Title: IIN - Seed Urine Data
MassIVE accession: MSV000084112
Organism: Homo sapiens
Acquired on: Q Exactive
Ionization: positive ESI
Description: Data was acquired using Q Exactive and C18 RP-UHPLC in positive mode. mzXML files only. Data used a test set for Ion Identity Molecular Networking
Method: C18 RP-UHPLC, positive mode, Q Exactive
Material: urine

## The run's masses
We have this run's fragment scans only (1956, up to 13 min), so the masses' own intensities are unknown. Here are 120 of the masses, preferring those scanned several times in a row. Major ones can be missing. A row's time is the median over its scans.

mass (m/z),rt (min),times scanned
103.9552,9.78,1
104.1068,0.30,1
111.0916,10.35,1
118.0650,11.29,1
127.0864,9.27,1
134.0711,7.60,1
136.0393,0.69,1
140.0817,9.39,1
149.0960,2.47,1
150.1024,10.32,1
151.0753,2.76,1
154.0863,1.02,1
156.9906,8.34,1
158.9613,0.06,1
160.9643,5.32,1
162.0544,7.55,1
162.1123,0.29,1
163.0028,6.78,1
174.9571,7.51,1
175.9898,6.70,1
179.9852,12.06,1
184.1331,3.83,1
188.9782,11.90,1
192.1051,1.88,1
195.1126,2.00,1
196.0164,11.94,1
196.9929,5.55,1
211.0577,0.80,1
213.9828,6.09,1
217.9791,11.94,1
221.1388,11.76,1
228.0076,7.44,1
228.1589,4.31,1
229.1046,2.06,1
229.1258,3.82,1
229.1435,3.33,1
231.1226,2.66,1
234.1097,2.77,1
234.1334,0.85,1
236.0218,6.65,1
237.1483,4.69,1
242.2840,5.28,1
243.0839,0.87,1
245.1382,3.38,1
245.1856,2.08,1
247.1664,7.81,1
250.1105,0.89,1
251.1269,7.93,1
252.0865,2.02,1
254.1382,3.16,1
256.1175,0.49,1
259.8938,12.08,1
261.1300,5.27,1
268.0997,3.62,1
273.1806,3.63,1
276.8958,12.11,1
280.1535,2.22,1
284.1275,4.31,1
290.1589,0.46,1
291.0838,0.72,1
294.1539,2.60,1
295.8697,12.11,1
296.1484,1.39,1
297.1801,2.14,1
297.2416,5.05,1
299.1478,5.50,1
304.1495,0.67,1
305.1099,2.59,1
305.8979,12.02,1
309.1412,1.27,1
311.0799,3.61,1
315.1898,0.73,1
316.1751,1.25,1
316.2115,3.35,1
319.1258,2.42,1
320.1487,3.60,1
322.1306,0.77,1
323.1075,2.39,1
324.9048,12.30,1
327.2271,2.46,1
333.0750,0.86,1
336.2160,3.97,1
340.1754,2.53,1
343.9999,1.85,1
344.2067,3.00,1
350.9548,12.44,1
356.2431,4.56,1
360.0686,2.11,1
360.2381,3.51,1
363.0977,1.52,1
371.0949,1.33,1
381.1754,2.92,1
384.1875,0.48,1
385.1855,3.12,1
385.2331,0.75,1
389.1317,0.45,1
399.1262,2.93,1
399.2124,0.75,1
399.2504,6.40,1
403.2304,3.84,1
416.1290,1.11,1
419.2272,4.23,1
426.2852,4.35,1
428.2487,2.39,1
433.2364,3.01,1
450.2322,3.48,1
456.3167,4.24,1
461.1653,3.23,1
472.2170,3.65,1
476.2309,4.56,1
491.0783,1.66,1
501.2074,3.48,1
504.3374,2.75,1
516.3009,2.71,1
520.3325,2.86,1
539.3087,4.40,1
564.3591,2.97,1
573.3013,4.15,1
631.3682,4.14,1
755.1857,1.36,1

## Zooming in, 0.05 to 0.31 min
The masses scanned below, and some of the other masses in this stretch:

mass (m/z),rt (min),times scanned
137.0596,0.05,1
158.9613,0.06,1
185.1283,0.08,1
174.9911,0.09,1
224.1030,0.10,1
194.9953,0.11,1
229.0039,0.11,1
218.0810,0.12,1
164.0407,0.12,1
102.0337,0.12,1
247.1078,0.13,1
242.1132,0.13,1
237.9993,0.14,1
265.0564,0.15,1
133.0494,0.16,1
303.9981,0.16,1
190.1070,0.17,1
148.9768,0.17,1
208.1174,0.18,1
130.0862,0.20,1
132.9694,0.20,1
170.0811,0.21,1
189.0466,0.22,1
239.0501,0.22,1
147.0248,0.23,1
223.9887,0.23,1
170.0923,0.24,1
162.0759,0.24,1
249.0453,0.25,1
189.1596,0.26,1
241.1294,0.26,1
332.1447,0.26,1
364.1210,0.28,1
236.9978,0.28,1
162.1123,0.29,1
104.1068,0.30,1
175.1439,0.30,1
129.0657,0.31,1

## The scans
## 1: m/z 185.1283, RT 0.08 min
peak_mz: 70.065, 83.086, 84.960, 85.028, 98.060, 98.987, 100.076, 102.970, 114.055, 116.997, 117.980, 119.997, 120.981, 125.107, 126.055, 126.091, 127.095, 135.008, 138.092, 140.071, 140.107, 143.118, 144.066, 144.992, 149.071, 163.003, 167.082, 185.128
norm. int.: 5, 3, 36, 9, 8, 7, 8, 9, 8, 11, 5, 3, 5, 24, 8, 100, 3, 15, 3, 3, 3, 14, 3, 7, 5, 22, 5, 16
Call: C9H17N2O2+; most likely C9H16N2O2 as [M+H]+. No structure assigned.
Ranked candidates for C9H16N2O2 [M+H]+:
- N-[3-(2-oxopyrrolidin-1-yl)propyl]acetamide, CC(=O)NCCCN1CCCC1=O (46%)
- not listed (54%)
Peaks:
- 185.128: precursor
- 143.118: C7H15N2O+
- 126.091: C7H12NO+
- 126.055: C6H8NO2+
- 125.107: C7H13N2+
- 114.055: C5H8NO2+
- 100.076: C5H10NO+
- 98.060: C5H8NO+
- 85.028: C4H5O2+
- 70.065: C4H8N+

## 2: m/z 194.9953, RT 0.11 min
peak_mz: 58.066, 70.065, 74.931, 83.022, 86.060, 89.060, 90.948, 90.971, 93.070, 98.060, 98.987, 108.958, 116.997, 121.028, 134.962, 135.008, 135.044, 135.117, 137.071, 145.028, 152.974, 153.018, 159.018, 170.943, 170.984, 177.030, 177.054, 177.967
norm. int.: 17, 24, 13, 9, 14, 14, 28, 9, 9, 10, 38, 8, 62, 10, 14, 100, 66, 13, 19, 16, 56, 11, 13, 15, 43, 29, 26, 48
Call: Probably not a sample metabolite as such: calcium adduct ion, CaC2H8N4O2Cl+.

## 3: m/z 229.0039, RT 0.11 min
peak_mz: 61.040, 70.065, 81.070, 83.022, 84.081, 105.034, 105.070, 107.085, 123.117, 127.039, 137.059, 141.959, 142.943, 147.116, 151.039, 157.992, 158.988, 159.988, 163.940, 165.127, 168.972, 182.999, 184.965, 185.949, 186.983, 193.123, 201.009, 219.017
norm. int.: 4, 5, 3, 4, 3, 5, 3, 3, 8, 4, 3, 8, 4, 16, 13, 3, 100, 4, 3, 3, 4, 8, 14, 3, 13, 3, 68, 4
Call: Mass differences fit CO to 201.009.

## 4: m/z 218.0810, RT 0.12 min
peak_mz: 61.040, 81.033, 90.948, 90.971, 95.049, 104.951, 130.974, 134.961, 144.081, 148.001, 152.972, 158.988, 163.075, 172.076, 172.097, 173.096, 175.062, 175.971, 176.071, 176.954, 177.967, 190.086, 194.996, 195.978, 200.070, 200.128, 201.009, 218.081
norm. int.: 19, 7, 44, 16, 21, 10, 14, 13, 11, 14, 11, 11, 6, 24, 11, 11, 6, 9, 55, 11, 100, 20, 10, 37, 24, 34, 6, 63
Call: Best ion formula, uncertain: C12H12NO3+. Much of the strong signal is not assigned to this ion.

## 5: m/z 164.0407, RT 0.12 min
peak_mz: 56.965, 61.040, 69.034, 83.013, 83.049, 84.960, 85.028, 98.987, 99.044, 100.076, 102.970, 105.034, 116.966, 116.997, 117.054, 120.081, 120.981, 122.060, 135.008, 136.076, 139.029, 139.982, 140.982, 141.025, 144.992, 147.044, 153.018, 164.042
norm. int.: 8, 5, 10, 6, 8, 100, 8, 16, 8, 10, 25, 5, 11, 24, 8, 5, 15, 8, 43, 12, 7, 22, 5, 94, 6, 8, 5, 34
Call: Unknown.

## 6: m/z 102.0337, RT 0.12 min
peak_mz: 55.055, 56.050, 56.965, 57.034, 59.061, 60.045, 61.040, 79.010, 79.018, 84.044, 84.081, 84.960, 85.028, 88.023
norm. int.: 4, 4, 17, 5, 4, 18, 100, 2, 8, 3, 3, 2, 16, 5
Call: No confident match or formula.

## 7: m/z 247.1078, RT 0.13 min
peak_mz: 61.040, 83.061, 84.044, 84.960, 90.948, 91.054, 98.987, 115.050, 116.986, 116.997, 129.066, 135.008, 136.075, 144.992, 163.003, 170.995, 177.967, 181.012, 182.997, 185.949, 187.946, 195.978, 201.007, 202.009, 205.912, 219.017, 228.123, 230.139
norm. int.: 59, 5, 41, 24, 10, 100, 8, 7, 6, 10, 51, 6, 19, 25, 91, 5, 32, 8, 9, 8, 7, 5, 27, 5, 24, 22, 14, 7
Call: Likely Antineoplaston A10, O=C1CCC(NC(=O)Cc2ccccc2)C(=O)N1 or a close isomer (C13H14N2O3, [M+H]+).
Ranked candidates for C13H14N2O3 [M+H]+:
- Antineoplaston A10, O=C1CCC(NC(=O)Cc2ccccc2)C(=O)N1 (41%)
- O=C1CCC(NC(=O)C2=CC=CCC=C2)C(=O)N1 (4%)
- not listed (55%)
Peaks:
- 136.075: C8H10NO+
- 129.066: C5H9N2O2+
- 115.050: C4H7N2O2+
- 91.054: C7H7+
- 84.044: C4H6NO+
- 83.061: C4H7N2+

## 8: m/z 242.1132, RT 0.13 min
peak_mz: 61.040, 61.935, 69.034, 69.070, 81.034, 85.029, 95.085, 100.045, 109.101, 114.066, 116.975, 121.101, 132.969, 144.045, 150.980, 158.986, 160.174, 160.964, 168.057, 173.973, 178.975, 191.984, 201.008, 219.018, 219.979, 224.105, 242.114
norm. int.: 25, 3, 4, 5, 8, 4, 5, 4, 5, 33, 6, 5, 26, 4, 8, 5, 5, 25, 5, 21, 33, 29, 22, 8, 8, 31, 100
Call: Small ions: 114.066 C4H8N3O+, 109.101 C8H13+, 95.085 C7H11+, 85.029 C4H5O2+, 81.034 C5H5O+, 69.070 C5H9+.

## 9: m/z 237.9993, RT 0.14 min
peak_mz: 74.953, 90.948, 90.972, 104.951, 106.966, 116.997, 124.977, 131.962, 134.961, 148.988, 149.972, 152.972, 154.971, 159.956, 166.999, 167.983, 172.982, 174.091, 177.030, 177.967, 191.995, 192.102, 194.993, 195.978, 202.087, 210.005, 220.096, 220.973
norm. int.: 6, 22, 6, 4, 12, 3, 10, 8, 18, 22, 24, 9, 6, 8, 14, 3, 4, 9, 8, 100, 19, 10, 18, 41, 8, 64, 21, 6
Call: Reads as inorganic or metal-containing ion.

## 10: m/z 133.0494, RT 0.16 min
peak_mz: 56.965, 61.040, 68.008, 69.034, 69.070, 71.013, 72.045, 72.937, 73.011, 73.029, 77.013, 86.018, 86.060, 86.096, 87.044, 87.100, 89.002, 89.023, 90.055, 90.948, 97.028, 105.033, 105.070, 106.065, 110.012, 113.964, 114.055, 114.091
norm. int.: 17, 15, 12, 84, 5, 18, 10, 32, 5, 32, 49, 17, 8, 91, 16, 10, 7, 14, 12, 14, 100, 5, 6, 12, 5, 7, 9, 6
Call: Mass differences fit 2 H2O to 97.028, CH2O2 to 87.044, C2H4O2 to 73.029, CH2O2 + H2O to 69.034. Small ions: 89.023 C3H5O3+, 87.044 C4H7O2+, 73.029 C3H5O2+, 72.045 C3H6NO+, 71.013 C3H3O2+, 69.034 C4H5O+.

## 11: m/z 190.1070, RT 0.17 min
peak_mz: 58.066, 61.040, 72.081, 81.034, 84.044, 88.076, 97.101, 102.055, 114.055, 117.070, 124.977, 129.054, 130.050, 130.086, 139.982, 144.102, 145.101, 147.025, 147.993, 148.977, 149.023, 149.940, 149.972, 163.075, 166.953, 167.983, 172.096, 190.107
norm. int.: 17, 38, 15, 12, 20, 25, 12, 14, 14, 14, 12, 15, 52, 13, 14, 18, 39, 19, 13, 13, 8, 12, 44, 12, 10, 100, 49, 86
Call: Ion formula C8H16NO4+; adduct and structure open.

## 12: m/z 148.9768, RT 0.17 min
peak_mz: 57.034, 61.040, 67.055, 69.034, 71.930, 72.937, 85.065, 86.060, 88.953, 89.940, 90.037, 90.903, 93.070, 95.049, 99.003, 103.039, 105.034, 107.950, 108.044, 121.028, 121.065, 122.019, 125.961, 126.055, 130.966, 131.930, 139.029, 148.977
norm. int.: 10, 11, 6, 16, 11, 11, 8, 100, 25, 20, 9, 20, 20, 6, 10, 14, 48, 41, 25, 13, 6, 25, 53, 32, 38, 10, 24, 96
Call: Probably not a sample metabolite as such: iron adduct ion, FeC2H7NO3+. A better scan would help confirm this.

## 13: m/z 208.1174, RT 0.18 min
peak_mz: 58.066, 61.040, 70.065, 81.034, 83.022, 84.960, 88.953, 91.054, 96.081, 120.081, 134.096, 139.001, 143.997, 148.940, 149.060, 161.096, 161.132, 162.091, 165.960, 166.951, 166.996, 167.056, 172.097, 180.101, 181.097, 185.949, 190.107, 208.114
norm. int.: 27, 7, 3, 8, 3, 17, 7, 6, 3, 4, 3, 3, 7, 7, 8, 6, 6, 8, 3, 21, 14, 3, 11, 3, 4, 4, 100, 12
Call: C8H18NO5+; most likely C8H17NO5 as [M+H]+. No structure assigned.
Peaks:
- 190.107: C8H16NO4+
- 172.097: C8H14NO3+
- 91.054: C7H7+
- 81.034: C5H5O+
- 58.066: C3H8N+

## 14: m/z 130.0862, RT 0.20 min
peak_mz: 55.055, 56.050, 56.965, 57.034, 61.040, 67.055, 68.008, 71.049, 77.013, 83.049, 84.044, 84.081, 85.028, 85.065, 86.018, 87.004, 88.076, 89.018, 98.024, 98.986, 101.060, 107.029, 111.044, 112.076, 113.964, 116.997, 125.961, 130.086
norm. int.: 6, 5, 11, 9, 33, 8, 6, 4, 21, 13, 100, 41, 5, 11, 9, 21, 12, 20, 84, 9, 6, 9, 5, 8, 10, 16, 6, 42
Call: C6H12NO2+; most likely C6H11NO2 as [M+H]+. No structure assigned.

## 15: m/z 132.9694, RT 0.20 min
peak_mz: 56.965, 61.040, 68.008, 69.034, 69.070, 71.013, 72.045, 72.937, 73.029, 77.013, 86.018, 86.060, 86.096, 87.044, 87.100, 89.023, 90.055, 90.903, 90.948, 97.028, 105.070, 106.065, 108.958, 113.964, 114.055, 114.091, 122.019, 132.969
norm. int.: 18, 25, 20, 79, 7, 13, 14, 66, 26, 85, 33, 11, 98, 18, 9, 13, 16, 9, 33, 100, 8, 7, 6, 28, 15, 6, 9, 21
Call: No annotation.

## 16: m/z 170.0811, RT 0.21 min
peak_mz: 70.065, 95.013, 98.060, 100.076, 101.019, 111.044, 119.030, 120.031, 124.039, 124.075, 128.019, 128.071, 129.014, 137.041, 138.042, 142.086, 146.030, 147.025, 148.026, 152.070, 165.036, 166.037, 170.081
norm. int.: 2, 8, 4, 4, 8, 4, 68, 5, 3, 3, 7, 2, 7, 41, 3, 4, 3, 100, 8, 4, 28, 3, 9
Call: Ion formula C8H12NO3+; adduct and structure open. A better scan would help confirm this. Much of the strong signal is not assigned to this ion.

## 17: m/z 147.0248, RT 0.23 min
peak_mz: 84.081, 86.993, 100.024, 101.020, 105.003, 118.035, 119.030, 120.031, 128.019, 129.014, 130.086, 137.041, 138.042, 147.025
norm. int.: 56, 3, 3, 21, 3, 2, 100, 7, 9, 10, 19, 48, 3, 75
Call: Probably not a sample metabolite as such: magnesium adduct ion, MgC2H7N2O4+.

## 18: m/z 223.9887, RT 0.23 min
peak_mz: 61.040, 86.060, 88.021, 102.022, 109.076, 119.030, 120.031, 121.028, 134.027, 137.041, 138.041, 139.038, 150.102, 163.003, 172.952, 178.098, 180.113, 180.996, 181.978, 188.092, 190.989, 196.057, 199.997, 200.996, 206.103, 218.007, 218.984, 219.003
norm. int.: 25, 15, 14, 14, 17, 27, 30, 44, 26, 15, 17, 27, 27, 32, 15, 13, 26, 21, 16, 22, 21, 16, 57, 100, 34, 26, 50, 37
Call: Reads as inorganic or metal-containing ion. A better scan would help confirm this.

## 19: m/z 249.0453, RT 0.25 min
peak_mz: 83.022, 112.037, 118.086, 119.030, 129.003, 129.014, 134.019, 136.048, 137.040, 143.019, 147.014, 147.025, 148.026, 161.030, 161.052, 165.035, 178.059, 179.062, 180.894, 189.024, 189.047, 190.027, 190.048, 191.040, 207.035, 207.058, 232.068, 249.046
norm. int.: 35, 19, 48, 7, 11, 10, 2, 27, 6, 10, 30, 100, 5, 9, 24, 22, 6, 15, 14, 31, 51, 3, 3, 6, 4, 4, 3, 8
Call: Mass differences fit C2H4O2 to 189.024.

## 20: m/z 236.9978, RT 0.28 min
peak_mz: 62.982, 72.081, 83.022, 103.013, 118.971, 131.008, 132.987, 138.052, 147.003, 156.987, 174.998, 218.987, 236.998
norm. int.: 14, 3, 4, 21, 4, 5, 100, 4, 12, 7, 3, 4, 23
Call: Reads as inorganic or metal-containing ion. A better scan would help confirm this.

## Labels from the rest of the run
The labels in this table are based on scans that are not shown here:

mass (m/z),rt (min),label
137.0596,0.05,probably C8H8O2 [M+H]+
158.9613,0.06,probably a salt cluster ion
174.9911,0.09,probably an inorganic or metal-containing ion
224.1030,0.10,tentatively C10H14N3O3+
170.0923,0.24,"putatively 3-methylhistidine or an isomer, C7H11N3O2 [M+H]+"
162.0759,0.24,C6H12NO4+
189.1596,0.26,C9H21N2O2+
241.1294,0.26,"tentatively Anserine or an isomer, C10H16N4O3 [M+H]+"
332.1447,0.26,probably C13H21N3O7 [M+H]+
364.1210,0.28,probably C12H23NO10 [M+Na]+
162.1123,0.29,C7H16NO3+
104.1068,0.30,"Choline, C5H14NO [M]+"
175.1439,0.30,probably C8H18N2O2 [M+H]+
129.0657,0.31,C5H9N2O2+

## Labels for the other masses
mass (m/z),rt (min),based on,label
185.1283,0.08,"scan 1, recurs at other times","probably C9H16N2O2 [M+H]+ (perhaps background, or a peak's tail)"
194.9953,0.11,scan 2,probably a calcium adduct ion
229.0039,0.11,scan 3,no label
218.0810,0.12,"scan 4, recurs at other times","tentatively C12H12NO3+ (the spectrum may be mixed) (perhaps background, or a peak's tail)"
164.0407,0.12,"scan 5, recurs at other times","no label (perhaps background, or a peak's tail)"
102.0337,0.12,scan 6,no label
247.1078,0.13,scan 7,"likely Antineoplaston A10 or an isomer, C13H14N2O3 [M+H]+"
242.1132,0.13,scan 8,no label
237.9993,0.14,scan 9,probably an inorganic or metal-containing ion
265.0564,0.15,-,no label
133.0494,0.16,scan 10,no label
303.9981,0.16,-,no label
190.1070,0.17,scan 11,probably C8H16NO4+
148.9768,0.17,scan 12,probably an iron adduct ion
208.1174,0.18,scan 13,probably C8H17NO5 [M+H]+
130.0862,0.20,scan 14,probably C6H11NO2 [M+H]+
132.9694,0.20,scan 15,no label
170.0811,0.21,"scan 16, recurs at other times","probably C8H12NO3+ (the spectrum may be mixed) (perhaps background, or a peak's tail)"
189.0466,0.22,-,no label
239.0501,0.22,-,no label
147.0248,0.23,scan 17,probably a magnesium adduct ion
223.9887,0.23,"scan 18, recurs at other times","probably an inorganic or metal-containing ion (perhaps background, or a peak's tail)"
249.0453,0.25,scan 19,no label
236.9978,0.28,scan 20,probably an inorganic or metal-containing ion